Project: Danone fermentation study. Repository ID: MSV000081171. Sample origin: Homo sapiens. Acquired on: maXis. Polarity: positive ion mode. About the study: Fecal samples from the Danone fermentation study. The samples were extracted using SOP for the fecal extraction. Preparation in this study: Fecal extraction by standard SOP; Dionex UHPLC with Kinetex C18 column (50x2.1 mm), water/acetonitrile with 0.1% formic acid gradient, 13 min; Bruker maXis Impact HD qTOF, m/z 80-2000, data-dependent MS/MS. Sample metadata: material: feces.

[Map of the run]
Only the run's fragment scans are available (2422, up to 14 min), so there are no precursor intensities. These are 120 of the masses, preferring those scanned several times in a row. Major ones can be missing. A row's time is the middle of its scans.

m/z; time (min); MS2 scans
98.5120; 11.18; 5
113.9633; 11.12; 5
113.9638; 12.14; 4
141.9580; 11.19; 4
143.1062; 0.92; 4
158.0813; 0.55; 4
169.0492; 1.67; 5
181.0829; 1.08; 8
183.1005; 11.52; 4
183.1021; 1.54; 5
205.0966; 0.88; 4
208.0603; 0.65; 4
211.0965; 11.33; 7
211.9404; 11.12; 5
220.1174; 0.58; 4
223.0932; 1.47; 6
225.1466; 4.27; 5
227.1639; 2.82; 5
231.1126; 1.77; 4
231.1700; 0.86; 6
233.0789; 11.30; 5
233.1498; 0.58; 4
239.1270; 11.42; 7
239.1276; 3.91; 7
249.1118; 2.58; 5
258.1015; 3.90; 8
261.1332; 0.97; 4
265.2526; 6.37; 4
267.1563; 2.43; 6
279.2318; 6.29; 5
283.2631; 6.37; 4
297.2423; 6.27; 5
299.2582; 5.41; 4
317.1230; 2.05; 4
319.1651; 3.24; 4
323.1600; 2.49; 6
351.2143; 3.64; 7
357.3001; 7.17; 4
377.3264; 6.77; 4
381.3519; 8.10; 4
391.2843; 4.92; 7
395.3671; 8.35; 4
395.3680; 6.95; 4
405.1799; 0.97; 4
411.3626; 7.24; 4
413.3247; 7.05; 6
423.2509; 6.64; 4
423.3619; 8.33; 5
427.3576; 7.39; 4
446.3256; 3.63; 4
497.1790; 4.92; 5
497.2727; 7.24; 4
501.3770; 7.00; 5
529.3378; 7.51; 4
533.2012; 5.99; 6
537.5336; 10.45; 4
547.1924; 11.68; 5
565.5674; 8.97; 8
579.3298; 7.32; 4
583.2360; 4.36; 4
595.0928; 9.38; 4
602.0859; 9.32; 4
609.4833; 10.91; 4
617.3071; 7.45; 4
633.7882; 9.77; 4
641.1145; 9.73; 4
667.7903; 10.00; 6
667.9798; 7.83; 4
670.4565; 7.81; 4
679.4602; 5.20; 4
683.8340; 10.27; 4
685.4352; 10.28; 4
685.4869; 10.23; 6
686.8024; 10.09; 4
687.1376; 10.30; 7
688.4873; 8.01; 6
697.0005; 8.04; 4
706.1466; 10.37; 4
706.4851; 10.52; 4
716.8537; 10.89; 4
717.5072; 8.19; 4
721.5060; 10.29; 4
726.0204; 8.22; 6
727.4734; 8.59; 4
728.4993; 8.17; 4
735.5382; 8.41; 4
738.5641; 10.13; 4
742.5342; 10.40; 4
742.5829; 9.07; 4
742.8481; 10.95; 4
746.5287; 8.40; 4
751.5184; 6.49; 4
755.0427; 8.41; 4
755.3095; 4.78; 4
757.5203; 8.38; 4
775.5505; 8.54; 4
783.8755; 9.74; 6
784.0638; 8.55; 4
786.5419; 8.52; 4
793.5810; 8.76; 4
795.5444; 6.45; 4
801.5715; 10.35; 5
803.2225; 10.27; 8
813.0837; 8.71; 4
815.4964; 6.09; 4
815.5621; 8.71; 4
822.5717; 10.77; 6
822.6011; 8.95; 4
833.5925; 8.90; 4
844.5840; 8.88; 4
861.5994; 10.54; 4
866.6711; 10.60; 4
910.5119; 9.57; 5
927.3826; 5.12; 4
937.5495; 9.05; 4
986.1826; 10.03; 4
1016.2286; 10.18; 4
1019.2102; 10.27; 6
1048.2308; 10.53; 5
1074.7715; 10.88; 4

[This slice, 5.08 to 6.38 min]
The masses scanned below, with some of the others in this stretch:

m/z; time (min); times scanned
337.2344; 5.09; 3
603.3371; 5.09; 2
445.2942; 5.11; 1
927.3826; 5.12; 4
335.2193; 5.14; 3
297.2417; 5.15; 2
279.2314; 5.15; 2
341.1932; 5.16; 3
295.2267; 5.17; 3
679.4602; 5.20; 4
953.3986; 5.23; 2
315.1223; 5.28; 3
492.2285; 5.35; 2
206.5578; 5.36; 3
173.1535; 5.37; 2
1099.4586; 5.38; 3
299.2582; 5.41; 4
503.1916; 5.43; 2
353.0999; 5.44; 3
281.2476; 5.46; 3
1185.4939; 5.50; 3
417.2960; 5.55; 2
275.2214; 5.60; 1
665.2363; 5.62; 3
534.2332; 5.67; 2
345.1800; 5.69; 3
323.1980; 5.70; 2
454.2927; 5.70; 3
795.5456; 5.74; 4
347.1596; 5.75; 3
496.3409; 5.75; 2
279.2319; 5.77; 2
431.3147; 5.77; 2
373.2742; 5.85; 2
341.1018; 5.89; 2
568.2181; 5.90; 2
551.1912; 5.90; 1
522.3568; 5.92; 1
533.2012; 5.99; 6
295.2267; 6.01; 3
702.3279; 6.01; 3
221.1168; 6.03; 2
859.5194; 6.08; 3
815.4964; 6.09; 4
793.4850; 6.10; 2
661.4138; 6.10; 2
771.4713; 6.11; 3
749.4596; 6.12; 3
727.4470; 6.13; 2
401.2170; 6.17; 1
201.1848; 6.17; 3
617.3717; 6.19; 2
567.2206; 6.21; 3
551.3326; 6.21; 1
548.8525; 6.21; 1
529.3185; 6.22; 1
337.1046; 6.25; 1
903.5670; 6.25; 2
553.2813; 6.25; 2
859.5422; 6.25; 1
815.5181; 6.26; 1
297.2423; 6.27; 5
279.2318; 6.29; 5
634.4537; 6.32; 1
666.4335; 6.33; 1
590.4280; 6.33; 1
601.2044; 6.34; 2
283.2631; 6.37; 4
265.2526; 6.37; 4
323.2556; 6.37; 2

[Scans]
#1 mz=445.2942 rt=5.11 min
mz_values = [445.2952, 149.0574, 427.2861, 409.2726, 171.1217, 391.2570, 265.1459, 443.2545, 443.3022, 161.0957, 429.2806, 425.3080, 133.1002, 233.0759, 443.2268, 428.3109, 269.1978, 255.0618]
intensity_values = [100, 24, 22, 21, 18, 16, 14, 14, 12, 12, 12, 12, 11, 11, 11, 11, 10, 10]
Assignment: Ion formula probably C27H41O5+.

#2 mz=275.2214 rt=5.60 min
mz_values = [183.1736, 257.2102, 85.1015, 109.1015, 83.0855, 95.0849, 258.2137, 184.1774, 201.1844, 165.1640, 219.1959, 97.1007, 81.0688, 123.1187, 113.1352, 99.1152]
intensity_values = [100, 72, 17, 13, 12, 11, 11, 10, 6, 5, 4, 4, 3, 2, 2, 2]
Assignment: Lipid MG 12:0 (C15H30O4, [M+H]+); chains and positions are not fixed. (p = 0.92).
Peaks:
  83.0855: C6H11+
  85.1015: C6H13+
  95.0849: C7H11+
  109.1015: C8H13+
  165.1640: C12H21+
  183.1736: C12H23O+ loss of C3H8O3
  201.1844: C12H25O2+ loss of C3H6O2
  257.2102: C15H29O3+ loss of H2O

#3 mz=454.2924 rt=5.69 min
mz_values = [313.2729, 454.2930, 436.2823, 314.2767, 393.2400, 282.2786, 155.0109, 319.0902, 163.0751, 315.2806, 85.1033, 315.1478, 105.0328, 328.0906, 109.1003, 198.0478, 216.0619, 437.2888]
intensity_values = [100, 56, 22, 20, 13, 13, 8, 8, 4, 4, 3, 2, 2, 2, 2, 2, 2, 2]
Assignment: Fragments are those of a lysophosphatidylethanolamine. Mass fits LPE 16:0, C21H44NO7P, as [M+H]+.
Peaks:
  155.0109: C3H8O5P+
  163.0751: C10H11O2+
  282.2786: C18H36NO+
  313.2729: C19H37O3+
  393.2400: C19H38O6P+ loss of C2H7NO
  436.2823: C21H43NO6P+ loss of H2O
  454.2930: C21H45NO7P+ (precursor)

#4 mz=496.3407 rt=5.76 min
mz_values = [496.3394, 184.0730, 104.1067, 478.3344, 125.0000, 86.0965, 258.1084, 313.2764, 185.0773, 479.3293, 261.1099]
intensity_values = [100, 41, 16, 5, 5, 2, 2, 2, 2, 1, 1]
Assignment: LPC 16:0, C24H50NO7P, [M+H]+; lysophosphatidylcholine by its class-specific fragments. The spectrum gives chain length, not branching or attachment site.
Peaks:
  86.0965: C5H12N+
  104.1067: C5H14NO+
  125.0000: C2H6O4P+
  184.0730: C5H15NO4P+
  258.1084: C8H21NO6P+
  496.3394: C24H51NO7P+ (precursor)

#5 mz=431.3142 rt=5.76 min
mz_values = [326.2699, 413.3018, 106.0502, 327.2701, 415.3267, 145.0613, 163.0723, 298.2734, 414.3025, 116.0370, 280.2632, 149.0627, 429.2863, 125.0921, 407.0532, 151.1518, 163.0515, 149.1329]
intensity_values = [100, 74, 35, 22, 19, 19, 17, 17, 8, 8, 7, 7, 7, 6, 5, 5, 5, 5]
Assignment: C22H43N2O6+; most likely C22H42N2O6 as [M+H]+. No structure assigned. (p = 0.95). Class: Carboxylic acids and derivatives.
Possible structures for C22H42N2O6 [M+H]+ (probability):
  N-3-hydroxy-13-methyl-hexadecanoyl glycyl-serine, CC(C)CCCCCCCCCCCC(O)CC(=O)NCC(=O)NC(CO)C(=O)O, p=46%
  CCCCCCCCCCCCCCC(O)CC(=O)NCC(=O)NC(CO)C(=O)O (in silico), p=4%
  other, p=50%
Peaks:
  106.0502: C3H8NO3+
  145.0613: C5H9N2O3+
  149.1329: C11H17+
  280.2632: C18H34NO+
  298.2734: C18H36NO2+
  326.2699: C19H36NO3+
  413.3018: C22H41N2O5+ loss of H2O

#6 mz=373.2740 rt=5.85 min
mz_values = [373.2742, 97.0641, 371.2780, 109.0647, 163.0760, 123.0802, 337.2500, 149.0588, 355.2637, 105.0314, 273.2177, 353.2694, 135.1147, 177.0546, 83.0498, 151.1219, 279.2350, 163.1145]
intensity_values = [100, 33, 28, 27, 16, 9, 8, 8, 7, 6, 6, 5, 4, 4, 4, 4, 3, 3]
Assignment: Composition C24H37O3+; not identified further. (p = 0.98). Class: Steroids and steroid derivatives.
Possible structures for C24H36O3 [M+H]+ (probability):
  CC(=O)OCC(C)C1CCC2C3CCC4=CC(=O)CCC4(C)C3CCC12C, p=8%
  CCC(OC(C)=O)C1CCC2C3CCC4=CC(=O)CCC4(C)C3CCC12C, p=3%
  COC(=O)CCCC1CCC2C3CCC4=CC(=O)CCC4(C)C3CCC12C, p=3%
  CCCOC(=O)CC1CCC2C3CCC4=CC(=O)CCC4(C)C3CCC12C, p=3%
  other, p=83%
Peaks:
  83.0498: C5H7O+
  97.0641: C6H9O+
  109.0647: C7H9O+
  123.0802: C8H11O+
  149.0588: C9H9O2+
  177.0546: C10H9O3+
  337.2500: C24H33O+ loss of 2 H2O
  355.2637: C24H35O2+ loss of H2O
  373.2742: C24H37O3+ (precursor)

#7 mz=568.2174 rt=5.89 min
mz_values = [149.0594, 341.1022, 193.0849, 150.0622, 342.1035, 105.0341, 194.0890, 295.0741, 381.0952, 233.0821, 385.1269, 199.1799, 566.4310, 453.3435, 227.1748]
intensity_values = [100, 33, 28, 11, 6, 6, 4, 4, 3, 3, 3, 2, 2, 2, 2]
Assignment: C30H34NO10+; most likely C30H30O10 as [M+NH4]+. No structure assigned. (p = 0.99). Class: Benzene and substituted derivatives.
Possible structures for C30H30O10 [M+NH4]+ (probability):
  O=C(OCCOCCOC(=O)c1ccccc1C(=O)OCCOCCOC(=O)c1ccccc1)c1ccccc1 (in silico), p=15%
  O=C(OCCOCCOC(=O)c1ccc(C(=O)OCCOCCOC(=O)c2ccccc2)cc1)c1ccccc1 (in silico), p=6%
  other, p=79%
Peaks:
  105.0341: C7H5O+
  149.0594: C9H9O2+
  193.0849: C11H13O3+
  341.1022: C19H17O6+

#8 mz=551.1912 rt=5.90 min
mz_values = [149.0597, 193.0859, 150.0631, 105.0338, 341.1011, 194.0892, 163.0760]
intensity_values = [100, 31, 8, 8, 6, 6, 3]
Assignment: Appears at about the same time as scan 7, and together they fit one molecule, C30H30O10, as [M+NH4]+ there and [M+H]+ here. So this ion is probably C30H31O10+.
Possible structures for C30H30O10 [M+H]+ (probability):
  O=C(OCCOCCOC(=O)c1ccccc1C(=O)OCCOCCOC(=O)c1ccccc1)c1ccccc1 (in silico), p=22%
  other, p=78%
Peaks:
  105.0338: C7H5O+
  149.0597: C9H9O2+
  193.0859: C11H13O3+
  341.1011: C19H17O6+

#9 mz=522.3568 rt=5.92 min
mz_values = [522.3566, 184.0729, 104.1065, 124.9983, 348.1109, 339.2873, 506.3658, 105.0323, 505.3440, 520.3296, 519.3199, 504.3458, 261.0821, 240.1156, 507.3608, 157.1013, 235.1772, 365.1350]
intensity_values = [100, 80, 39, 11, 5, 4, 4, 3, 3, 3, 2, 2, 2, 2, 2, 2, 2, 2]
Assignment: Lipid: LPC 18:1 (C26H52NO7P, [M+H]+).
Peaks:
  104.1065: C5H14NO+
  184.0729: C5H15NO4P+
  339.2873: C21H39O3+
  522.3566: C26H53NO7P+ (precursor)

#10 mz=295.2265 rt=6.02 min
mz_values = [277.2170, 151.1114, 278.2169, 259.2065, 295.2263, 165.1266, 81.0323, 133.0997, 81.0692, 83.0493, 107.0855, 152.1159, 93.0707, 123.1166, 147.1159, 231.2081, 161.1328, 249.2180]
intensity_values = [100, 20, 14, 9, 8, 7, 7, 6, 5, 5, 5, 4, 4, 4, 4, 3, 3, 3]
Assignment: Composition C18H31O3+; not identified further. (p = 1.00).
Peaks:
  81.0692: C6H9+
  83.0493: C5H7O+
  107.0855: C8H11+
  151.1114: C10H15O+
  165.1266: C11H17O+
  259.2065: C18H27O+ loss of 2 H2O
  277.2170: C18H29O2+ loss of H2O
  295.2263: C18H31O3+ (precursor)

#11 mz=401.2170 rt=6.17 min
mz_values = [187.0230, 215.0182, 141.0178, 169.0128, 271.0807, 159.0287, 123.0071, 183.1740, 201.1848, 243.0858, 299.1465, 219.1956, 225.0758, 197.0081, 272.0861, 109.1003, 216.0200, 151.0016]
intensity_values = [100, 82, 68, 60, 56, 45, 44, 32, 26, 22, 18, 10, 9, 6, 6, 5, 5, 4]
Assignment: C20H33O8+; most likely C20H32O8 as [M+H]+. No structure assigned. (p = 0.95). Class: Carboxylic acids and derivatives.
Peaks:
  109.1003: C8H13+
  141.0178: C6H5O4+
  159.0287: C6H7O5+
  169.0128: C7H5O5+
  183.1740: C12H23O+
  187.0230: C7H7O6+
  197.0081: C8H5O6+
  201.1848: C12H25O2+
  215.0182: C8H7O7+
  219.1956: C12H27O3+
  225.0758: C11H13O5+
  243.0858: C11H15O6+
  271.0807: C12H15O7+

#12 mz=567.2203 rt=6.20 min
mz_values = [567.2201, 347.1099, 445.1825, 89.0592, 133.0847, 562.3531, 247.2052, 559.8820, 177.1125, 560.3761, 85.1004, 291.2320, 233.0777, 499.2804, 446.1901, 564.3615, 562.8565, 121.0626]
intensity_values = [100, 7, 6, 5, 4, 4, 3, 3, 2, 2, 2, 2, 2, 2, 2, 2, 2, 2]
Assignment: Tentatively 10-Deacetylbaccatin III, CC(=O)OC12COC1CC(O)C1(C)C(=O)C(O)C3=C(C)C(O)CC(O)(C(OC(=O)c4ccccc4)C21)C3(C)C (C29H36O10, [M+Na]+). (p = 0.52).
Possible structures for C29H36O10 [M+Na]+ (probability):
  10-Deacetylbaccatin III, CC(=O)OC12COC1CC(O)C1(C)C(=O)C(O)C3=C(C)C(O)CC(O)(C(OC(=O)c4ccccc4)C21)C3(C)C, p=52%
  C=C(C)C12OC3(C)OC1C1C(O)C(C)(O)C(O)C4(O)C(O)C(C)=CC4C1(O3)C(C)C2OC(=O)c1ccccc1, p=5%
  other, p=43%
Peaks:
  85.1004: C6H13+
  89.0592: C4H9O2+
  121.0626: C6H10NaO+
  133.0847: C6H13O3+
  177.1125: C8H17O4+
  233.0777: C11H14NaO4+
  247.2052: C17H27O+
  291.2320: C19H31O2+
  567.2201: C29H36NaO10+ (precursor)

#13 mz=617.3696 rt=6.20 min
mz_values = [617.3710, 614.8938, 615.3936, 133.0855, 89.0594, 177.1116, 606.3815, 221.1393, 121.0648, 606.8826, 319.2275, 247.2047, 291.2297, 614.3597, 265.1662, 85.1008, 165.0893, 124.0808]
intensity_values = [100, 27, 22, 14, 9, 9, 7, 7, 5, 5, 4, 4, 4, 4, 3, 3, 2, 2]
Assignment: Fragments with one fitting formula: 121.0648 C8H9O+, 89.0594 C4H9O2+, 85.1008 C6H13+. Often a marker: 89.0594 (polyethylene glycol unit); isomers are possible.

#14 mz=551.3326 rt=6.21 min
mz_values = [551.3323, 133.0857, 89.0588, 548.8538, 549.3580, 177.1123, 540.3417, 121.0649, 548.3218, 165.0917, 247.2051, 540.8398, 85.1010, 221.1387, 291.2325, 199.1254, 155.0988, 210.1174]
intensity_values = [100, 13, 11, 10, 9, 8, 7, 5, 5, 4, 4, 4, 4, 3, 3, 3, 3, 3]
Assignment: Fragments with one fitting formula: 121.0649 C8H9O+, 89.0588 C4H9O2+, 85.1010 C6H13+. Often a marker: 89.0588 (polyethylene glycol unit); isomers are possible.

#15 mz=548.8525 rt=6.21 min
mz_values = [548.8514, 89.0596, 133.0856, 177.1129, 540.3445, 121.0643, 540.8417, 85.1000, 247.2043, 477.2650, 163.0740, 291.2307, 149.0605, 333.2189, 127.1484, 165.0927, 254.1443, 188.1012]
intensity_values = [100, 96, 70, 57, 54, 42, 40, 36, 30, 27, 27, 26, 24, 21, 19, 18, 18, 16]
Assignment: Fragments with one fitting formula: 127.1484 C9H19+, 89.0596 C4H9O2+. Often a marker: 89.0596 (polyethylene glycol unit); isomers are possible.

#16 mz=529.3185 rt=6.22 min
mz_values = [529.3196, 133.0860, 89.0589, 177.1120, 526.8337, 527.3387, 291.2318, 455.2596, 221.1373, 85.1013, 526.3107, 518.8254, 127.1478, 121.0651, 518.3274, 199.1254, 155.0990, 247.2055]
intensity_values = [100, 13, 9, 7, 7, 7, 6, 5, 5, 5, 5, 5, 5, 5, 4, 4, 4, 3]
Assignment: Fragments with one fitting formula: 133.0860 C6H13O3+, 127.1478 C9H19+, 121.0651 C8H9O+, 89.0589 C4H9O2+, 85.1013 C6H13+. Often a marker: 133.0860 (polyethylene glycol unit), 89.0589 (polyethylene glycol unit); isomers are possible.

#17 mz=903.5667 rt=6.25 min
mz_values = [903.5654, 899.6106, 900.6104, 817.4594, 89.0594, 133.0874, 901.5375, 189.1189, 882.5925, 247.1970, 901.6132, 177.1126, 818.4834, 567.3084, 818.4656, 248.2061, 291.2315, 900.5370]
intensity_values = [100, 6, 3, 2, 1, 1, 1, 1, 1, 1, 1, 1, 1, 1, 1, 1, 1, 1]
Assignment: Ion formula probably C45H84NaO16+. Another ion of the same compound would help confirm this.

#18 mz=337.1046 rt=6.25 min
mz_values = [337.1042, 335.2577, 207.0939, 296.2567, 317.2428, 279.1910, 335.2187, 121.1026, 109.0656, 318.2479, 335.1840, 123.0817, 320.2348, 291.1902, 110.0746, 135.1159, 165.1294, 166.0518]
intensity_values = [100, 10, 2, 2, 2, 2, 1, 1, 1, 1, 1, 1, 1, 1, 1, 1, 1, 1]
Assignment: Composition C18H18NaO5+; not identified further. Another ion of the same compound would help confirm this.

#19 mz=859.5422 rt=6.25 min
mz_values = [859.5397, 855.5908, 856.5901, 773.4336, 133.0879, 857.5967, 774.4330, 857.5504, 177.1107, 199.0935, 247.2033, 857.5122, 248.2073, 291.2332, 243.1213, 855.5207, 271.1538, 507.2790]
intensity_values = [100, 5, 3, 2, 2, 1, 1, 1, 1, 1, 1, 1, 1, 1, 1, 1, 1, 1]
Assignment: Ion formula probably C43H80NaO15+. Another ion of the same compound would help confirm this.

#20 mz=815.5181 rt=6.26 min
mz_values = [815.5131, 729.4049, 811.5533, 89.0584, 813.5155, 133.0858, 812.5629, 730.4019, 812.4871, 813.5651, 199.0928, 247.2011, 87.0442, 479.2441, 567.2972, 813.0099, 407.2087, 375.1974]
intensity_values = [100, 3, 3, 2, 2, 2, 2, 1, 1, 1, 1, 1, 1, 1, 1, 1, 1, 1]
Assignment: Fragments with one fitting formula: 133.0858 C6H13O3+, 87.0442 C4H7O2+. Often a marker: 133.0858 (polyethylene glycol unit); isomers are possible.

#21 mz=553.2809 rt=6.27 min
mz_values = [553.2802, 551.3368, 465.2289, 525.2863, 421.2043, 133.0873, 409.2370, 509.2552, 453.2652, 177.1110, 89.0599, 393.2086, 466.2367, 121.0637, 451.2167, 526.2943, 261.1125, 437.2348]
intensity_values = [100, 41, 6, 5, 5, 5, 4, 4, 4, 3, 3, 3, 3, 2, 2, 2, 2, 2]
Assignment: Losses from the precursor: CO to 525.2863. Fragments with one fitting formula: 89.0599 C4H9O2+.

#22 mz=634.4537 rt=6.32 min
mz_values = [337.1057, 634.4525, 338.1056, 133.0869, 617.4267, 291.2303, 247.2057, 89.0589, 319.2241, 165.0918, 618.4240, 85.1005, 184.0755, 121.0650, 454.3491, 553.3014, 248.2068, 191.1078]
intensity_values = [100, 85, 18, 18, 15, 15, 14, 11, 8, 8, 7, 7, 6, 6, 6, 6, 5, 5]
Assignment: Ion formula probably C33H64NO10+. A better scan would help confirm this.

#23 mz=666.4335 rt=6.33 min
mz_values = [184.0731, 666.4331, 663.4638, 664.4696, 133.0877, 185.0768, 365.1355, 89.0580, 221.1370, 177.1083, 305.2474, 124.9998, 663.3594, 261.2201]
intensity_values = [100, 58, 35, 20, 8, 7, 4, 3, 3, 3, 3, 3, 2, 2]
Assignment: Probably PC 25:1;O2, C33H64NO10P, as [M+H]+. A better scan would help confirm this. (p = 0.77).
Peaks:
  184.0731: C5H15NO4P+
  666.4331: C33H65NO10P+ (precursor)

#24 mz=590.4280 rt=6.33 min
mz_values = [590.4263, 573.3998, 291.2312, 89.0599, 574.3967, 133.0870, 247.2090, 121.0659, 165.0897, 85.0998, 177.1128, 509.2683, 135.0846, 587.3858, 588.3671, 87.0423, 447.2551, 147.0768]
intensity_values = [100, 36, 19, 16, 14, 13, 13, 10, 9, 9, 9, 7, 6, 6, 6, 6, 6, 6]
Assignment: Ion formula probably C31H60NO9+.

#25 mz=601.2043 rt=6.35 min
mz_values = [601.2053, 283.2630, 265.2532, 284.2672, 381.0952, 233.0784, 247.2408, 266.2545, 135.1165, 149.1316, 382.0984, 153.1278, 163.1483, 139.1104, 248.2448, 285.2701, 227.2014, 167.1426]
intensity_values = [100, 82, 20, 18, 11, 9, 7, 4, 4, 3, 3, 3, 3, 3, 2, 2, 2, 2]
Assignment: Ion formula probably C32H34NaO10+. A better scan would help confirm this.

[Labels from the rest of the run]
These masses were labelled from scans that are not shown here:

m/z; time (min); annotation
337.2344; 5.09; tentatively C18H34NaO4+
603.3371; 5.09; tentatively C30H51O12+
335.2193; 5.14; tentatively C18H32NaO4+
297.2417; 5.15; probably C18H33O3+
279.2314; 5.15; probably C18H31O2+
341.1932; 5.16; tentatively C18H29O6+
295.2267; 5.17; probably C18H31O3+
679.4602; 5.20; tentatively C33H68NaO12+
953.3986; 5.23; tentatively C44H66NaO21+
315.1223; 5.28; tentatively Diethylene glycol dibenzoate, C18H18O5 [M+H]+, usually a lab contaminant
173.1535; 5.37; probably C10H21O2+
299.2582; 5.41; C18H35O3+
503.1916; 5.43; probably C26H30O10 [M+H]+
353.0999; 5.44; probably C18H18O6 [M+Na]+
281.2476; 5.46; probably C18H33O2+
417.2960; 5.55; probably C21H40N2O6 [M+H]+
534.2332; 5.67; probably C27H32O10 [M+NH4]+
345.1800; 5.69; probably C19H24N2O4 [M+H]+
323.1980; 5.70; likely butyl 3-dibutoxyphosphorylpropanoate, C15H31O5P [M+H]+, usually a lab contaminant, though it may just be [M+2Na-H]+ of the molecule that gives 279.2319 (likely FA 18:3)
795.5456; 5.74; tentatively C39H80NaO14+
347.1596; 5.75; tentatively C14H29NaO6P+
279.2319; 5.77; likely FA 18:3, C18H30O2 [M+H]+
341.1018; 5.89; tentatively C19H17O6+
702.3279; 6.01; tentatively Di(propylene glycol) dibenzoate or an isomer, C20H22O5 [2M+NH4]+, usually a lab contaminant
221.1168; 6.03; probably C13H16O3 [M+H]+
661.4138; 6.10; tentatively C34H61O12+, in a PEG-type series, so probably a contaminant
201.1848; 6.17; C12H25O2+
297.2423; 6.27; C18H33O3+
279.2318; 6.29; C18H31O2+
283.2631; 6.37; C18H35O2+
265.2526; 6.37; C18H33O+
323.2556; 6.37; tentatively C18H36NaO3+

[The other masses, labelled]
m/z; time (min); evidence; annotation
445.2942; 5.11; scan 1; tentatively C27H41O5+
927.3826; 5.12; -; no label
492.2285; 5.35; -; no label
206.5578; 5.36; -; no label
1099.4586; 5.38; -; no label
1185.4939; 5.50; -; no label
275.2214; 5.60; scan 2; MG 12:0, C15H30O4 [M+H]+
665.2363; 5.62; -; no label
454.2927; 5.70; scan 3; LPE 16:0, C21H44NO7P [M+H]+
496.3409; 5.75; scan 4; LPC 16:0, C24H50NO7P [M+H]+
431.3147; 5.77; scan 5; probably C22H42N2O6 [M+H]+
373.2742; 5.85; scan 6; C24H37O3+
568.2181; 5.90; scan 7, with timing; probably [M+NH4]+ of the molecule that gives 551.1912 (C30H30O10)
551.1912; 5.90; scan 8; probably C30H30O10 [M+H]+
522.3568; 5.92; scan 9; LPC 18:1, C26H52NO7P [M+H]+
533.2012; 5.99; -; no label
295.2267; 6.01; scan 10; C18H31O3+
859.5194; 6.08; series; likely a PEG-type polymer or detergent, in a series 44.026 Da apart in neutral mass
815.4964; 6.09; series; likely a PEG-type polymer or detergent, in a series 44.026 Da apart in neutral mass
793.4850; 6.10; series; likely a PEG-type polymer or detergent, in a series 44.026 Da apart in neutral mass
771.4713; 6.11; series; likely a PEG-type polymer or detergent, in a series 44.026 Da apart in neutral mass
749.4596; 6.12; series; likely a PEG-type polymer or detergent, in a series 44.026 Da apart in neutral mass
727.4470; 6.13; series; likely a PEG-type polymer or detergent, in a series 44.026 Da apart in neutral mass
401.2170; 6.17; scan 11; probably C20H32O8 [M+H]+
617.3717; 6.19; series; likely a PEG-type polymer or detergent, in a series 44.026 Da apart in neutral mass
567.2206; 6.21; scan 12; tentatively 10-Deacetylbaccatin III, C29H36O10 [M+Na]+
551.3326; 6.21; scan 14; no label
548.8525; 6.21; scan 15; no label
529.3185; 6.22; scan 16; no label
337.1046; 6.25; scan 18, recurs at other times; probably C18H18NaO5+ (perhaps background, or a peak's tail)
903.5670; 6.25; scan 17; tentatively C45H84NaO16+
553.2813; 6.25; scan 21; no label
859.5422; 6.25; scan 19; tentatively C43H80NaO15+
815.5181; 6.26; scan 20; no label
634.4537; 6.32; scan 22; tentatively C33H64NO10+
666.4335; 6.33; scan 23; likely PC 25:1;O2, C33H64NO10P [M+H]+
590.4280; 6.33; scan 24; tentatively C31H60NO9+
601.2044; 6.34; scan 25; tentatively C32H34NaO10+

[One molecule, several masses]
- At 5.90 min, 2 masses probably come from one molecule, C30H30O10: 551.1912 [M+H]+ and 568.2181 [M+NH4]+.